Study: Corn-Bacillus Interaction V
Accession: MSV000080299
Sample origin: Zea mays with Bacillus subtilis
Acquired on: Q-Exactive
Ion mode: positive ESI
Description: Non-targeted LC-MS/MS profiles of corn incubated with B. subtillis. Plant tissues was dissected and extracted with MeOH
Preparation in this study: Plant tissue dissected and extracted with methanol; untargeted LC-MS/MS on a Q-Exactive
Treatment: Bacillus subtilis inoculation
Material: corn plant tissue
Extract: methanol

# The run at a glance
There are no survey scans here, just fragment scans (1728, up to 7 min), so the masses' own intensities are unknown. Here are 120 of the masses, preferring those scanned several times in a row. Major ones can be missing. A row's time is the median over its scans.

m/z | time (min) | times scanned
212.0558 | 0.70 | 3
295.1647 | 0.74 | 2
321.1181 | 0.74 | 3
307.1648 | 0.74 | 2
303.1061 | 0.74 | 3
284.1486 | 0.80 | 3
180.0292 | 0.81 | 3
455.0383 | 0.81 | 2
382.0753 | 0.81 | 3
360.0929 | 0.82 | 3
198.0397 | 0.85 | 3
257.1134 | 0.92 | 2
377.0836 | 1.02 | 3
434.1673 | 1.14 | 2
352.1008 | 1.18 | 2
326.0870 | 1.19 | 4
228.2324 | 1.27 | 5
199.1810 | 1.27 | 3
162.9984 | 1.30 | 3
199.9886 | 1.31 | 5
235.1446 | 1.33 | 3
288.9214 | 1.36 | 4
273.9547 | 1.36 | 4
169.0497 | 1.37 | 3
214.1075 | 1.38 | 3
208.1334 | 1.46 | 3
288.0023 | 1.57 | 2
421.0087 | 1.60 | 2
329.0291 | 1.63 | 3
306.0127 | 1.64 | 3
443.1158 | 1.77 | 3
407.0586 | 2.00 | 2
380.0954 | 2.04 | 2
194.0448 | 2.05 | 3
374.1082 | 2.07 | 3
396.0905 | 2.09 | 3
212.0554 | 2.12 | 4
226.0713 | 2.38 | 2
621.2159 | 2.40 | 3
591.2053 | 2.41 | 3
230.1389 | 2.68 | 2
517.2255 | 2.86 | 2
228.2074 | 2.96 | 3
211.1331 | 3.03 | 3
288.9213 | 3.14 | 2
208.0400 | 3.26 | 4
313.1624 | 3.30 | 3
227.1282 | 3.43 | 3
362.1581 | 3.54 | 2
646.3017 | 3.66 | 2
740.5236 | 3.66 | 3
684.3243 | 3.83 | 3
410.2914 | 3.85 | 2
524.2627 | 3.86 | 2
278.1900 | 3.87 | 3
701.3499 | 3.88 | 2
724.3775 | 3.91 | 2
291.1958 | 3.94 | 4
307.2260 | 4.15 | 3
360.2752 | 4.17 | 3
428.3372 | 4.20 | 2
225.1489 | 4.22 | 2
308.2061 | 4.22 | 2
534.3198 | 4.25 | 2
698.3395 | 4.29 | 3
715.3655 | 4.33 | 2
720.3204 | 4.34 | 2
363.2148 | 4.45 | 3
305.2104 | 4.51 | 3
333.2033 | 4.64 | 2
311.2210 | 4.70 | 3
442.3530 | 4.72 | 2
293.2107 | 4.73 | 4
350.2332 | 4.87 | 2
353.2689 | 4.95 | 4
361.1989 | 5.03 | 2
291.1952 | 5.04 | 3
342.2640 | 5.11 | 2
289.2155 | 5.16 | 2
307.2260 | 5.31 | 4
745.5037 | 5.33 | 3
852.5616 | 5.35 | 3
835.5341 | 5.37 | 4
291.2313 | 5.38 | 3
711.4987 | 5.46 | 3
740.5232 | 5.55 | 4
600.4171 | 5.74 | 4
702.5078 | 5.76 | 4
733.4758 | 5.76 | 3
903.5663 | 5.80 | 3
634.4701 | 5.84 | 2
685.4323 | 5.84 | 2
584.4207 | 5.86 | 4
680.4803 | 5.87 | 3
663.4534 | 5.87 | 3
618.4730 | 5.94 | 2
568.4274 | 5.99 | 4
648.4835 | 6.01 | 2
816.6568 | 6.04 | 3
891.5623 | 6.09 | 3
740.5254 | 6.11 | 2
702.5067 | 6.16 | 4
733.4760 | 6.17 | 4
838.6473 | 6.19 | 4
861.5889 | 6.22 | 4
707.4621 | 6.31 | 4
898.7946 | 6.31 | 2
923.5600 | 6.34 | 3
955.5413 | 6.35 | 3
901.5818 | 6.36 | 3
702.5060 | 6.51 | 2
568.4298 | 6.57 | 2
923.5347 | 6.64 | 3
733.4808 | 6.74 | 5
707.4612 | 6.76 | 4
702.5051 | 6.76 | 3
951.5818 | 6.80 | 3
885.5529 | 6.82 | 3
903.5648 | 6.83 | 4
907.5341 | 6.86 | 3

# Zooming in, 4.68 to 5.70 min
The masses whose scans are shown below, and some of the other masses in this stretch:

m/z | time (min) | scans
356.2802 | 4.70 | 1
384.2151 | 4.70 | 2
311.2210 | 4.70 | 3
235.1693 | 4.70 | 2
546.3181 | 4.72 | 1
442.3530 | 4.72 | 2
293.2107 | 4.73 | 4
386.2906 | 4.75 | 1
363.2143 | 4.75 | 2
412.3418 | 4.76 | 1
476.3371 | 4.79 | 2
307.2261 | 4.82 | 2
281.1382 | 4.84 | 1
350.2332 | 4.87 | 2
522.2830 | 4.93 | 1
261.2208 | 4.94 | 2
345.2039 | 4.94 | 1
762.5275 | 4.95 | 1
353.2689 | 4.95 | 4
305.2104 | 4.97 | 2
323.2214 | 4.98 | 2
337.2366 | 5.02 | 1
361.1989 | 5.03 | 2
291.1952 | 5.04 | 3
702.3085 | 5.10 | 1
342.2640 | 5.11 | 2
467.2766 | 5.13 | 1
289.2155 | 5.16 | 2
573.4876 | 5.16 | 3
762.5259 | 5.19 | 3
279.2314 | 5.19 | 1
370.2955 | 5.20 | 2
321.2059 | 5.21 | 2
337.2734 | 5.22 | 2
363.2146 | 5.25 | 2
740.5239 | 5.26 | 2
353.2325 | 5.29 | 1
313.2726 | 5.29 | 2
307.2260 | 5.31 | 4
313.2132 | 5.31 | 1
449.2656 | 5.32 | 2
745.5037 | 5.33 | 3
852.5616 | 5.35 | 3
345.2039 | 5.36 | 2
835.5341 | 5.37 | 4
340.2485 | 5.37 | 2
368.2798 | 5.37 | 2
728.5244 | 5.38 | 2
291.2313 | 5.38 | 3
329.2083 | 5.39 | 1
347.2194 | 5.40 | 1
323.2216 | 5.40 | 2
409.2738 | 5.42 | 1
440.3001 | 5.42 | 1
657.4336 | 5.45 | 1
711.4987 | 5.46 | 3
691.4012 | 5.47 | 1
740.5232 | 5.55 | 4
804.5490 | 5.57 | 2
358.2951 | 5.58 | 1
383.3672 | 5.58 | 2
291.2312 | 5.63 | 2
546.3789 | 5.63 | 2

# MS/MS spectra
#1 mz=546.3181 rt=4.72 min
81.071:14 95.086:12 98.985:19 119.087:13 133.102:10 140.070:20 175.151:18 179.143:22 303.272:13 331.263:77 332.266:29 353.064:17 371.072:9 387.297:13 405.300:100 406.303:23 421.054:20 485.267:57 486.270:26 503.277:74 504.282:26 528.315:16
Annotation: C27H49NO8P+; most likely C27H48NO8P as [M+H]+. No structure assigned.
Peak assignments: 81.071: C6H9+; 95.086: C7H11+; 98.985: H4O4P+; 133.102: C10H13+; 140.070: C7H10NO2+; 179.143: C12H19O+; 331.263: C22H35O2+; 405.300: C25H41O4+; 485.267: C25H42O7P+; 503.277: C25H44O8P+

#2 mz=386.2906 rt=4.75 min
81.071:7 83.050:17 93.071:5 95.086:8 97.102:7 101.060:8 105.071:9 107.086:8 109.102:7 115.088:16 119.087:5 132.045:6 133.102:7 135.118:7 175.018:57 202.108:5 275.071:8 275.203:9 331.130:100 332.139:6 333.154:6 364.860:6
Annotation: Ion formula probably C21H40NO5+. Much of the strong signal is not assigned to this ion.

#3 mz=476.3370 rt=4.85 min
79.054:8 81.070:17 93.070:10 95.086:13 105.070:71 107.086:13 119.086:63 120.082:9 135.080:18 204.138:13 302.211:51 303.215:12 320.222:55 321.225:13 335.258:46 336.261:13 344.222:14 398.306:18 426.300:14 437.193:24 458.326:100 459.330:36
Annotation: Composition C28H46NO5+; not identified further.
Peak assignments: 79.054: C6H7+; 81.070: C6H9+; 93.070: C7H9+; 95.086: C7H11+; 105.070: C8H9+; 107.086: C8H11+; 119.086: C9H11+; 135.080: C9H11O+; 204.138: C13H18NO+; 302.211: C19H28NO2+; 320.222: C19H30NO3+; 335.258: C21H35O3+; 344.222: C21H30NO3+; 398.306: C26H40NO2+; 426.300: C27H40NO3+; 458.326: C28H44NO4+

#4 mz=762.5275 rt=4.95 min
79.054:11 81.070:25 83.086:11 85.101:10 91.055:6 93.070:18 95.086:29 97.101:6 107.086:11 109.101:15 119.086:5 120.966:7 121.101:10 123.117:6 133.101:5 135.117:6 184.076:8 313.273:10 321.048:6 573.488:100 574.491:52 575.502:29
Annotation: Ion formula probably C38H78NNaO10P+. Another ion of the same compound would help confirm this.
Peak assignments: 79.054: C6H7+; 81.070: C6H9+; 83.086: C6H11+; 85.101: C6H13+; 91.055: C7H7+; 93.070: C7H9+; 95.086: C7H11+; 97.101: C7H13+; 107.086: C8H11+; 109.101: C8H13+; 119.086: C9H11+; 121.101: C9H13+; 123.117: C9H15+; 133.101: C10H13+; 135.117: C10H15+; 184.076: C12H10NO+; 313.273: C19H37O3+

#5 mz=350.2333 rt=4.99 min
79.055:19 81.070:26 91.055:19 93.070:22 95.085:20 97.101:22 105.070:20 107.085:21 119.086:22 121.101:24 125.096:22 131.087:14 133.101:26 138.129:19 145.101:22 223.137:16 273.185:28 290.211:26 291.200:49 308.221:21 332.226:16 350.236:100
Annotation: Losses from the precursor: C2H2O to 308.221, C2H4O2 to 290.211. By mass alone: 145.101 C11H13+, 133.101 C10H13+, 121.101 C9H13+, 119.086 C9H11+, 107.085 C8H11+, 105.070 C8H9+, 97.101 C7H13+, 95.085 C7H11+, 93.070 C7H9+, 91.055 C7H7+, 81.070 C6H9+, 79.055 C6H7+. Commonly read as 91.055 (benzyl or tropylium), though other structures fit.

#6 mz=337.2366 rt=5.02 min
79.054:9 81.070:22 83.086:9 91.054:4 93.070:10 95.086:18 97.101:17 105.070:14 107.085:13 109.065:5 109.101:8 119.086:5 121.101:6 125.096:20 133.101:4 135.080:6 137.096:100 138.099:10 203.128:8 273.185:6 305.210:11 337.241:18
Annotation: Composition C20H33O4+; not identified further.
Peak assignments: 79.054: C6H7+; 81.070: C6H9+; 83.086: C6H11+; 91.054: C7H7+; 93.070: C7H9+; 95.086: C7H11+; 97.101: C7H13+; 105.070: C8H9+; 107.085: C8H11+; 109.065: C7H9O+; 109.101: C8H13+; 119.086: C9H11+; 121.101: C9H13+; 125.096: C8H13O+; 133.101: C10H13+; 135.080: C9H11O+; 137.096: C9H13O+; 203.128: C10H19O4+; 273.185: C18H25O2+; 305.210: C19H29O3+; 337.241: precursor

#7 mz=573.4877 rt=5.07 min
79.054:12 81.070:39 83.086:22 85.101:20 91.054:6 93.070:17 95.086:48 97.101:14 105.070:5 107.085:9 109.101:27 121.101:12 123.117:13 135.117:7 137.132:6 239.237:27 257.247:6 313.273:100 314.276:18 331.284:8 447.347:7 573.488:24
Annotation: Ion formula probably C37H65O4+.
Peak assignments: 79.054: C6H7+; 81.070: C6H9+; 83.086: C6H11+; 85.101: C6H13+; 91.054: C7H7+; 93.070: C7H9+; 95.086: C7H11+; 97.101: C7H13+; 105.070: C8H9+; 107.085: C8H11+; 109.101: C8H13+; 121.101: C9H13+; 123.117: C9H15+; 135.117: C10H15+; 137.132: C10H17+; 239.237: C16H31O+; 257.247: C16H33O2+; 313.273: C19H37O3+; 331.284: C19H39O4+; 447.347: C28H47O4+; 573.488: precursor

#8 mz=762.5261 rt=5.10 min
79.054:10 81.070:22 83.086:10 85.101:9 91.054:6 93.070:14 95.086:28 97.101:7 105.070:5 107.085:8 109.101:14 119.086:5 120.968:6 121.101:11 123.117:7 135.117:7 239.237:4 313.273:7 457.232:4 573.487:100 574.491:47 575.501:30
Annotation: Ion formula probably C38H78NNaO10P+. Another ion of the same compound would help confirm this.
Peak assignments: 79.054: C6H7+; 81.070: C6H9+; 83.086: C6H11+; 85.101: C6H13+; 91.054: C7H7+; 93.070: C7H9+; 95.086: C7H11+; 97.101: C7H13+; 105.070: C8H9+; 107.085: C8H11+; 109.101: C8H13+; 119.086: C9H11+; 120.968: C2H2O4P+; 121.101: C9H13+; 123.117: C9H15+; 135.117: C10H15+; 239.237: C16H31O+; 313.273: C19H37O3+

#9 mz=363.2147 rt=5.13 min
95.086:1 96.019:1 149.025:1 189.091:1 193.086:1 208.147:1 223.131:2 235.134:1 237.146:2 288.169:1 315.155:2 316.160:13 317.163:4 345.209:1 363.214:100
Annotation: Ion formula probably C19H32NaO5+. This scan alone may not settle the call.

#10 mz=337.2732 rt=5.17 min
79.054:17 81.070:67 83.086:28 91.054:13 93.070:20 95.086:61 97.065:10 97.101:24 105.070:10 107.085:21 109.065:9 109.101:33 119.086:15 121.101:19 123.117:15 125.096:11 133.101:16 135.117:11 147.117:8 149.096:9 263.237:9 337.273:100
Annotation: A weak lead: MG 18:2, C21H38O4, [M+H-H2O]+.
Peak assignments: 79.054: C6H7+; 81.070: C6H9+; 83.086: C6H11+; 91.054: C7H7+; 93.070: C7H9+; 95.086: C7H11+; 97.065: C6H9O+; 97.101: C7H13+; 105.070: C8H9+; 107.085: C8H11+; 109.065: C7H9O+; 109.101: C8H13+; 119.086: C9H11+; 121.101: C9H13+; 123.117: C9H15+; 125.096: C8H13O+; 133.101: C10H13+; 135.117: C10H15+; 147.117: C11H15+; 149.096: C10H13O+; 263.237: C18H31O+; 337.273: precursor

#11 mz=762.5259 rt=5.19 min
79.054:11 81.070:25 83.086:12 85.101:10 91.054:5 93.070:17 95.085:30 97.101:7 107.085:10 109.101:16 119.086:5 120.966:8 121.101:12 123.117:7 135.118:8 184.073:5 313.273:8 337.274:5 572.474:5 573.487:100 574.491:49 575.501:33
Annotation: Ion formula probably C38H78NNaO10P+. Another ion of the same compound would help confirm this.
Peak assignments: 79.054: C6H7+; 81.070: C6H9+; 83.086: C6H11+; 85.101: C6H13+; 91.054: C7H7+; 93.070: C7H9+; 95.085: C7H11+; 97.101: C7H13+; 107.085: C8H11+; 109.101: C8H13+; 119.086: C9H11+; 121.101: C9H13+; 123.117: C9H15+; 313.273: C19H37O3+; 572.474: C31H68NNaO4P+

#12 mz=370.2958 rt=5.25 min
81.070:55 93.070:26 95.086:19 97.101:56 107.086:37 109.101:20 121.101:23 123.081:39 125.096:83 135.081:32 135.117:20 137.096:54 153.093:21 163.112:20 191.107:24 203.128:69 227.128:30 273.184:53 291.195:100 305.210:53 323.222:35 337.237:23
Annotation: Ion formula probably C21H40NO4+.
Structure candidates for C21H36O4 [M+NH4]+, most likely first: 10-O-but-3-yn-2-yl 1-O-heptyl decanedioate, C#CC(C)OC(=O)CCCCCCCCC(=O)OCCCCCCC, p=0.10; something else, p=0.90
Peak assignments: 81.070: C6H9+; 93.070: C7H9+; 95.086: C7H11+; 97.101: C7H13+; 107.086: C8H11+; 109.101: C8H13+; 121.101: C9H13+; 123.081: C8H11O+; 125.096: C8H13O+; 135.081: C9H11O+; 135.117: C10H15+; 137.096: C9H13O+; 163.112: C11H15O+; 191.107: C12H15O2+; 203.128: C10H19O4+; 227.128: C12H19O4+

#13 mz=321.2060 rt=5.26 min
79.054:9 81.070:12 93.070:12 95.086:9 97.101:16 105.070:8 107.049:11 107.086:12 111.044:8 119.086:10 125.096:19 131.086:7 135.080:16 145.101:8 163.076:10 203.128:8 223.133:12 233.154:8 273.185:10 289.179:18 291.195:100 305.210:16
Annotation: A weak lead: FA 18:5;O2 methyl ester, C19H28O4, [M+H]+.
Peak assignments: 79.054: C6H7+; 81.070: C6H9+; 93.070: C7H9+; 95.086: C7H11+; 97.101: C7H13+; 105.070: C8H9+; 107.049: C7H7O+; 107.086: C8H11+; 111.044: C6H7O2+; 119.086: C9H11+; 125.096: C8H13O+; 131.086: C10H11+; 135.080: C9H11O+; 145.101: C11H13+; 163.076: C10H11O2+; 203.128: C10H19O4+; 223.133: C13H19O3+; 233.154: C15H21O2+; 273.185: C18H25O2+; 289.179: C18H25O3+; 291.195: C18H27O3+

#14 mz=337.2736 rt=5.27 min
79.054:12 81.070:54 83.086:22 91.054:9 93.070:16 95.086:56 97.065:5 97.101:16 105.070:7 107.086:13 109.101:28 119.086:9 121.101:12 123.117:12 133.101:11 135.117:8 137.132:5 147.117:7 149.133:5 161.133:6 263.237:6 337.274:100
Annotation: A weak lead: MG 18:2, C21H38O4, [M+H-H2O]+.
Peak assignments: 79.054: C6H7+; 81.070: C6H9+; 83.086: C6H11+; 91.054: C7H7+; 93.070: C7H9+; 95.086: C7H11+; 97.065: C6H9O+; 97.101: C7H13+; 105.070: C8H9+; 107.086: C8H11+; 109.101: C8H13+; 119.086: C9H11+; 121.101: C9H13+; 123.117: C9H15+; 133.101: C10H13+; 135.117: C10H15+; 137.132: C10H17+; 147.117: C11H15+; 149.133: C11H17+; 161.133: C12H17+; 263.237: C18H31O+; 337.274: precursor

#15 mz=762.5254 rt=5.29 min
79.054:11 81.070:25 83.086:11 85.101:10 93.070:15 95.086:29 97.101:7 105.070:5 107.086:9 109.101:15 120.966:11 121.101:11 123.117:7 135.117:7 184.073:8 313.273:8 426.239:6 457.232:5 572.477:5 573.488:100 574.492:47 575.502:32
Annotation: Ion formula probably C38H78NNaO10P+. Another ion of the same compound would help confirm this.
Peak assignments: 79.054: C6H7+; 81.070: C6H9+; 83.086: C6H11+; 85.101: C6H13+; 93.070: C7H9+; 95.086: C7H11+; 97.101: C7H13+; 105.070: C8H9+; 107.086: C8H11+; 109.101: C8H13+; 121.101: C9H13+; 123.117: C9H15+; 135.117: C10H15+; 313.273: C19H37O3+

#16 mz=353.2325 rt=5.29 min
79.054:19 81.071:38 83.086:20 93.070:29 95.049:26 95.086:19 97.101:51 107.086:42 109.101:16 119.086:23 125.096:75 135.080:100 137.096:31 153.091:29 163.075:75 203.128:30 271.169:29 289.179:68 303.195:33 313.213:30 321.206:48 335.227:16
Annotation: C20H33O5+; most likely C20H32O5 as [M+H]+. No structure assigned.
Peak assignments: 79.054: C6H7+; 81.071: C6H9+; 83.086: C6H11+; 93.070: C7H9+; 95.049: C6H7O+; 95.086: C7H11+; 97.101: C7H13+; 107.086: C8H11+; 109.101: C8H13+; 119.086: C9H11+; 125.096: C8H13O+; 135.080: C9H11O+; 137.096: C9H13O+; 153.091: C9H13O2+; 163.075: C10H11O2+; 203.128: C10H19O4+; 271.169: C18H23O2+; 289.179: C18H25O3+; 303.195: C19H27O3+; 321.206: C19H29O4+

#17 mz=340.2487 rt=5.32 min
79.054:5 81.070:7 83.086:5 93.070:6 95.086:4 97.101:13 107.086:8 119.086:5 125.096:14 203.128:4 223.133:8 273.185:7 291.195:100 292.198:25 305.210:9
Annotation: A weak lead: FA 18:4;O2 methyl ester, C19H30O4, [M+NH4]+.
Peak assignments: 79.054: C6H7+; 81.070: C6H9+; 83.086: C6H11+; 93.070: C7H9+; 95.086: C7H11+; 97.101: C7H13+; 107.086: C8H11+; 119.086: C9H11+; 125.096: C8H13O+; 203.128: C10H19O4+; 223.133: C13H19O3+; 273.185: C18H25O2+; 291.195: C18H27O3+; 305.210: C19H29O3+

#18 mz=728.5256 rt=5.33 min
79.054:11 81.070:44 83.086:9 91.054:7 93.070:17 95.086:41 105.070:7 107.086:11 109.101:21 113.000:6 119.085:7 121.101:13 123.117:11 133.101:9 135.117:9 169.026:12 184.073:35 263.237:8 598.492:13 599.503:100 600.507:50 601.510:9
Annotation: Ion formula probably C40H75NO8P+.
Peak assignments: 79.054: C6H7+; 81.070: C6H9+; 83.086: C6H11+; 91.054: C7H7+; 93.070: C7H9+; 95.086: C7H11+; 105.070: C8H9+; 107.086: C8H11+; 109.101: C8H13+; 113.000: CH6O4P+; 119.085: C9H11+; 121.101: C9H13+; 123.117: C9H15+; 133.101: C10H13+; 135.117: C10H15+; 169.026: C4H10O5P+; 184.073: C5H15NO4P+; 263.237: C18H31O+; 598.492: C35H69NO4P+; 599.503: C39H67O4+

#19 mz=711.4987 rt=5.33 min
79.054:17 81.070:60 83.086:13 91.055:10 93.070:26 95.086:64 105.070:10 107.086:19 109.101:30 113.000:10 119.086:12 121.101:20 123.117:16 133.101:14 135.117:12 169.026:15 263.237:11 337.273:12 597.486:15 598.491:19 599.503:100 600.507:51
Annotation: [M+H]+ of C40H71O8P; a weak lead is CCCCCC=CCC=CCCCCCCCC(=O)OCC(COP(=O)(O)OC)OC(=O)CCCCCCCC=CCC=CCCCCC or something close to it.
Peak assignments: 79.054: C6H7+; 81.070: C6H9+; 83.086: C6H11+; 91.055: C7H7+; 93.070: C7H9+; 95.086: C7H11+; 105.070: C8H9+; 107.086: C8H11+; 109.101: C8H13+; 113.000: CH6O4P+; 119.086: C9H11+; 121.101: C9H13+; 123.117: C9H15+; 133.101: C10H13+; 135.117: C10H15+; 169.026: C4H10O5P+; 263.237: C18H31O+; 337.273: C21H37O3+; 599.503: C39H67O4+

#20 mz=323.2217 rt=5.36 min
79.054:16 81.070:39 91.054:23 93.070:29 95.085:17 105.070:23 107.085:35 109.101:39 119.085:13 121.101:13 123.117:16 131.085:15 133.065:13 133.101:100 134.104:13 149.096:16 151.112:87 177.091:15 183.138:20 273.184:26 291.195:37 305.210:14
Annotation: Appears at about the same time as scan 17, and the two masses fit one molecule, C19H30O4, as [M+NH4]+ there and [M+H]+ here. A weak lead: FA 18:4;O2 methyl ester, C19H30O4, [M+H]+.
Peak assignments: 79.054: C6H7+; 81.070: C6H9+; 91.054: C7H7+; 93.070: C7H9+; 95.085: C7H11+; 105.070: C8H9+; 107.085: C8H11+; 109.101: C8H13+; 119.085: C9H11+; 121.101: C9H13+; 123.117: C9H15+; 131.085: C10H11+; 133.065: C9H9O+; 133.101: C10H13+; 149.096: C10H13O+; 151.112: C10H15O+; 177.091: C11H13O2+; 183.138: C11H19O2+; 273.184: C18H25O2+; 291.195: C18H27O3+; 305.210: C19H29O3+

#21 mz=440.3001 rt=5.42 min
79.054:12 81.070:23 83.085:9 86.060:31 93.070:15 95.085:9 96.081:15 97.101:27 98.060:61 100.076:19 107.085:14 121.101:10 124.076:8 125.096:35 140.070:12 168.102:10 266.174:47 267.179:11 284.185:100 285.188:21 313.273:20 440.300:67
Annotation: Formula only (level 4): C24H41NO6, [M+H]+.
Peak assignments: 79.054: C6H7+; 81.070: C6H9+; 83.085: C6H11+; 86.060: C4H8NO+; 93.070: C7H9+; 95.085: C7H11+; 96.081: C6H10N+; 97.101: C7H13+; 98.060: C5H8NO+; 100.076: C5H10NO+; 107.085: C8H11+; 121.101: C9H13+; 124.076: C7H10NO+; 125.096: C8H13O+; 140.070: C7H10NO2+; 168.102: C9H14NO2+; 266.174: C15H24NO3+; 284.185: C15H26NO4+; 313.273: C19H37O3+; 440.300: precursor

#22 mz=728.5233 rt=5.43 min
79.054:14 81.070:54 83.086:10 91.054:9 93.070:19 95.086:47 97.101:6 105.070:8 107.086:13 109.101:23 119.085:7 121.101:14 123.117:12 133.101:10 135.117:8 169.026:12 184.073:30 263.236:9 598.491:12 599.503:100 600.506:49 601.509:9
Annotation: Ion formula probably C40H75NO8P+.
Peak assignments: 79.054: C6H7+; 81.070: C6H9+; 83.086: C6H11+; 91.054: C7H7+; 93.070: C7H9+; 95.086: C7H11+; 97.101: C7H13+; 105.070: C8H9+; 107.086: C8H11+; 109.101: C8H13+; 119.085: C9H11+; 121.101: C9H13+; 123.117: C9H15+; 133.101: C10H13+; 135.117: C10H15+; 169.026: C4H10O5P+; 184.073: C5H15NO4P+; 263.236: C18H31O+; 599.503: C39H67O4+

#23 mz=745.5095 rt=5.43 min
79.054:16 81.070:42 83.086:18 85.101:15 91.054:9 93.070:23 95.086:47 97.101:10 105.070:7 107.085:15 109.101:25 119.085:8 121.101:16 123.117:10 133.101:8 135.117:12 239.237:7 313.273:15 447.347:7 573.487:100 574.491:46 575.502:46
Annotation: By mass alone: 135.117 C10H15+, 133.101 C10H13+, 123.117 C9H15+, 121.101 C9H13+, 119.085 C9H11+, 109.101 C8H13+, 107.085 C8H11+, 105.070 C8H9+, 97.101 C7H13+, 95.086 C7H11+, 93.070 C7H9+, 91.054 C7H7+, 85.101 C6H13+, 83.086 C6H11+, 81.070 C6H9+, 79.054 C6H7+.

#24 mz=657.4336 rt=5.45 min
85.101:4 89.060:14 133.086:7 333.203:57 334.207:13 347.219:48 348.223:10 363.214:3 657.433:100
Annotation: C37H62NaO8+; most likely C37H62O8 as [M+Na]+. No structure assigned.
Peak assignments: 85.101: C6H13+; 333.203: C18H30NaO4+; 657.433: precursor

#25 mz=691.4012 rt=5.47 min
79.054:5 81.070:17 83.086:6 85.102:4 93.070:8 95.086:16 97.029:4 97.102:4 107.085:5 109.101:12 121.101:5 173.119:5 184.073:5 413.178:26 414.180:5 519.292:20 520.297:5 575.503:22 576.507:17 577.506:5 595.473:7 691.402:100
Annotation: C36H60NaO11+; most likely C36H60O11 as [M+Na]+. No structure assigned.
Peak assignments: 79.054: C6H7+; 81.070: C6H9+; 83.086: C6H11+; 85.102: C6H13+; 93.070: C7H9+; 95.086: C7H11+; 97.029: C5H5O2+; 97.102: C7H13+; 107.085: C8H11+; 109.101: C8H13+; 121.101: C9H13+; 691.402: precursor

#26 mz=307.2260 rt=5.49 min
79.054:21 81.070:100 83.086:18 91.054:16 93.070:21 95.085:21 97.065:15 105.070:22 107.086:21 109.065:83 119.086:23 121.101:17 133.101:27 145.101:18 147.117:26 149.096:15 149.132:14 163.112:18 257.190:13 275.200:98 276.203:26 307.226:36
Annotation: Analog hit: 8-[3-oxo-2-[(E)-pent-2-enyl]cyclopenten-1-yl]octanoic acid | CCC=CCC1=C(CCCCCCCC(=O)O)CCC1=O | [M+H]+ | delta +14.0157 | +CH2. Ion C19H31O3+, neutral C19H30O3. Likely change: one more CH2 (methylated form or homolog). The scaffold is a hypothesis.
Peak assignments: 79.054: C6H7+; 81.070: C6H9+; 91.054: C7H7+; 93.070: C7H9+; 95.085: C7H11+; 97.065: C6H9O+; 105.070: C8H9+; 107.086: C8H11+; 109.065: C7H9O+; 119.086: C9H11+; 121.101: C9H13+; 133.101: C10H13+; 145.101: C11H13+; 147.117: C11H15+; 149.096: C10H13O+; 149.132: C11H17+; 163.112: C11H15O+; 257.190: C18H25O+; 275.200: C18H27O2+; 307.226: precursor

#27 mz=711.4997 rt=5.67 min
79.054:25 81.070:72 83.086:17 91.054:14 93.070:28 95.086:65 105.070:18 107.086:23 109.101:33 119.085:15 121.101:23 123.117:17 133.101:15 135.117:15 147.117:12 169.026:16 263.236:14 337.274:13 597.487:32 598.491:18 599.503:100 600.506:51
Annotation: [M+H]+ of C40H71O8P; a weak lead is CCCCCC=CCC=CCCCCCCCC(=O)OCC(COP(=O)(O)OC)OC(=O)CCCCCCCC=CCC=CCCCCC or something close to it.
Peak assignments: 79.054: C6H7+; 81.070: C6H9+; 83.086: C6H11+; 91.054: C7H7+; 93.070: C7H9+; 95.086: C7H11+; 105.070: C8H9+; 107.086: C8H11+; 109.101: C8H13+; 119.085: C9H11+; 121.101: C9H13+; 123.117: C9H15+; 133.101: C10H13+; 135.117: C10H15+; 147.117: C11H15+; 169.026: C4H10O5P+; 263.236: C18H31O+; 337.274: C21H37O3+; 598.491: C39H66O4+•; 599.503: C39H67O4+

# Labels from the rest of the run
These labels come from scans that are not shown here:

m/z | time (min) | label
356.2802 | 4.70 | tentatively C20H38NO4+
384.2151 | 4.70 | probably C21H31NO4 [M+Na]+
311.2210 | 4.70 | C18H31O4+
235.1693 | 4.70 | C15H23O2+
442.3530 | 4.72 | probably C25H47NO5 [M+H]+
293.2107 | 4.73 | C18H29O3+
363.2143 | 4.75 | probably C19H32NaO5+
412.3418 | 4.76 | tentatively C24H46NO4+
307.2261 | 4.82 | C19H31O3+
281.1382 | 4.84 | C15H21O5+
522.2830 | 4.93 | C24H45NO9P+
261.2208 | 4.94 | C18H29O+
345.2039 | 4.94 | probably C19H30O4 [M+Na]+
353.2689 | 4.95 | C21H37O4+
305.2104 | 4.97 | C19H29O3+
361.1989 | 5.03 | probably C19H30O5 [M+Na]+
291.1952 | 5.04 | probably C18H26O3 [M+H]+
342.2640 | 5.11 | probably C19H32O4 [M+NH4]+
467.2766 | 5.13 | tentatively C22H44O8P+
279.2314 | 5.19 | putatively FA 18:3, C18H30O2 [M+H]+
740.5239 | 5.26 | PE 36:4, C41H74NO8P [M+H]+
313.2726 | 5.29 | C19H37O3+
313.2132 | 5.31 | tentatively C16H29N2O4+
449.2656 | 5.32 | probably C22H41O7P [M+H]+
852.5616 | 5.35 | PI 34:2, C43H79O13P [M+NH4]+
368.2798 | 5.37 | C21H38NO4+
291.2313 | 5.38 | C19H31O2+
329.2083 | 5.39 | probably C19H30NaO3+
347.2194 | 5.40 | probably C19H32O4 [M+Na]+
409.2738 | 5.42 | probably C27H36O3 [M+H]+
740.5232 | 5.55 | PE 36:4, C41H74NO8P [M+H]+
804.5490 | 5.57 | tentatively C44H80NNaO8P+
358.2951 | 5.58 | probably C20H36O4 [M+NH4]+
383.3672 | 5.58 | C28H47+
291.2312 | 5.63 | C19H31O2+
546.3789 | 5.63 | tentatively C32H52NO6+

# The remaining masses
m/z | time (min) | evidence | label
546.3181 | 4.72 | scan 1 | probably C27H48NO8P [M+H]+
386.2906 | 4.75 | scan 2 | tentatively C21H40NO5+ (the spectrum may be mixed)
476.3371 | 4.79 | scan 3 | C28H46NO5+
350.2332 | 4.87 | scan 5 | not assigned
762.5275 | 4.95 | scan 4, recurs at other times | tentatively C38H78NNaO10P+ (perhaps background, or a peak's tail)
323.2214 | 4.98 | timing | probably [M+H]+ of the molecule that gives 345.2039 (C19H30O4)
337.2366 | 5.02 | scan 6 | C20H33O4+
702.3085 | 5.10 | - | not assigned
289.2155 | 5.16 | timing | probably [M+H-2H2O]+ of the molecule that gives 342.2640 (C19H32O4)
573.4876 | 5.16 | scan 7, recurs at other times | tentatively C37H65O4+ (perhaps background, or a peak's tail)
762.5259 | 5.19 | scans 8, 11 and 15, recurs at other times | tentatively C38H78NNaO10P+ (perhaps background, or a peak's tail)
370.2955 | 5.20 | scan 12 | tentatively C21H40NO4+
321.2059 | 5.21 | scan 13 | tentatively FA 18:5;O2 methyl ester, C19H28O4 [M+H]+
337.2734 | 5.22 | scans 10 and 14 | tentatively MG 18:2, C21H38O4 [M+H-H2O]+
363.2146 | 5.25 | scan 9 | tentatively C19H32NaO5+
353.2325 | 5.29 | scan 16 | probably C20H32O5 [M+H]+
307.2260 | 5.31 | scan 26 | probably C19H30O3 [M+H]+
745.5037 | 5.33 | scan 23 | not assigned
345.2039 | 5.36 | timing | probably [M+Na]+ of the molecule that gives 323.2216 (tentatively FA 18:4;O2 methyl ester)
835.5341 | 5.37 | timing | probably [M+H]+ of the molecule that gives 852.5616 (PI 34:2)
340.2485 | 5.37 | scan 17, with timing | probably [M+NH4]+ of the molecule that gives 323.2216 (tentatively FA 18:4;O2 methyl ester)
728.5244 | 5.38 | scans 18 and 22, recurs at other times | tentatively C40H75NO8P+ (perhaps background, or a peak's tail)
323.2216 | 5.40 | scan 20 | tentatively FA 18:4;O2 methyl ester, C19H30O4 [M+H]+
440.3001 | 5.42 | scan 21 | probably C24H41NO6 [M+H]+
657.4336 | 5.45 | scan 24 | probably C37H62O8 [M+Na]+
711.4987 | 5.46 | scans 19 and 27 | tentatively CCCCCC=CCC=CCCCCCCCC(=O)OCC(COP(=O)(O)OC)OC(=O)CCCCCCCC=CCC=CCCCCC or an isomer, C40H71O8P [M+H]+
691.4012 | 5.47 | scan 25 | probably C36H60O11 [M+Na]+

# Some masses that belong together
- At 4.94 min, 2 masses probably come from one molecule, C19H30O4: 345.2039 [M+Na]+ and 323.2214 [M+H]+.
- At 5.11 min, 2 masses probably come from one molecule, C19H32O4: 342.2640 [M+NH4]+ and 289.2155 [M+H-2H2O]+.
- At 5.35 min, 2 masses probably come from one molecule, PI 34:2 (C43H79O13P): 852.5616 [M+NH4]+ and 835.5341 [M+H]+.
- At 5.40 min, 3 masses probably come from one molecule, tentatively FA 18:4;O2 methyl ester (C19H30O4): 323.2216 [M+H]+, 345.2039 [M+Na]+ and 340.2485 [M+NH4]+.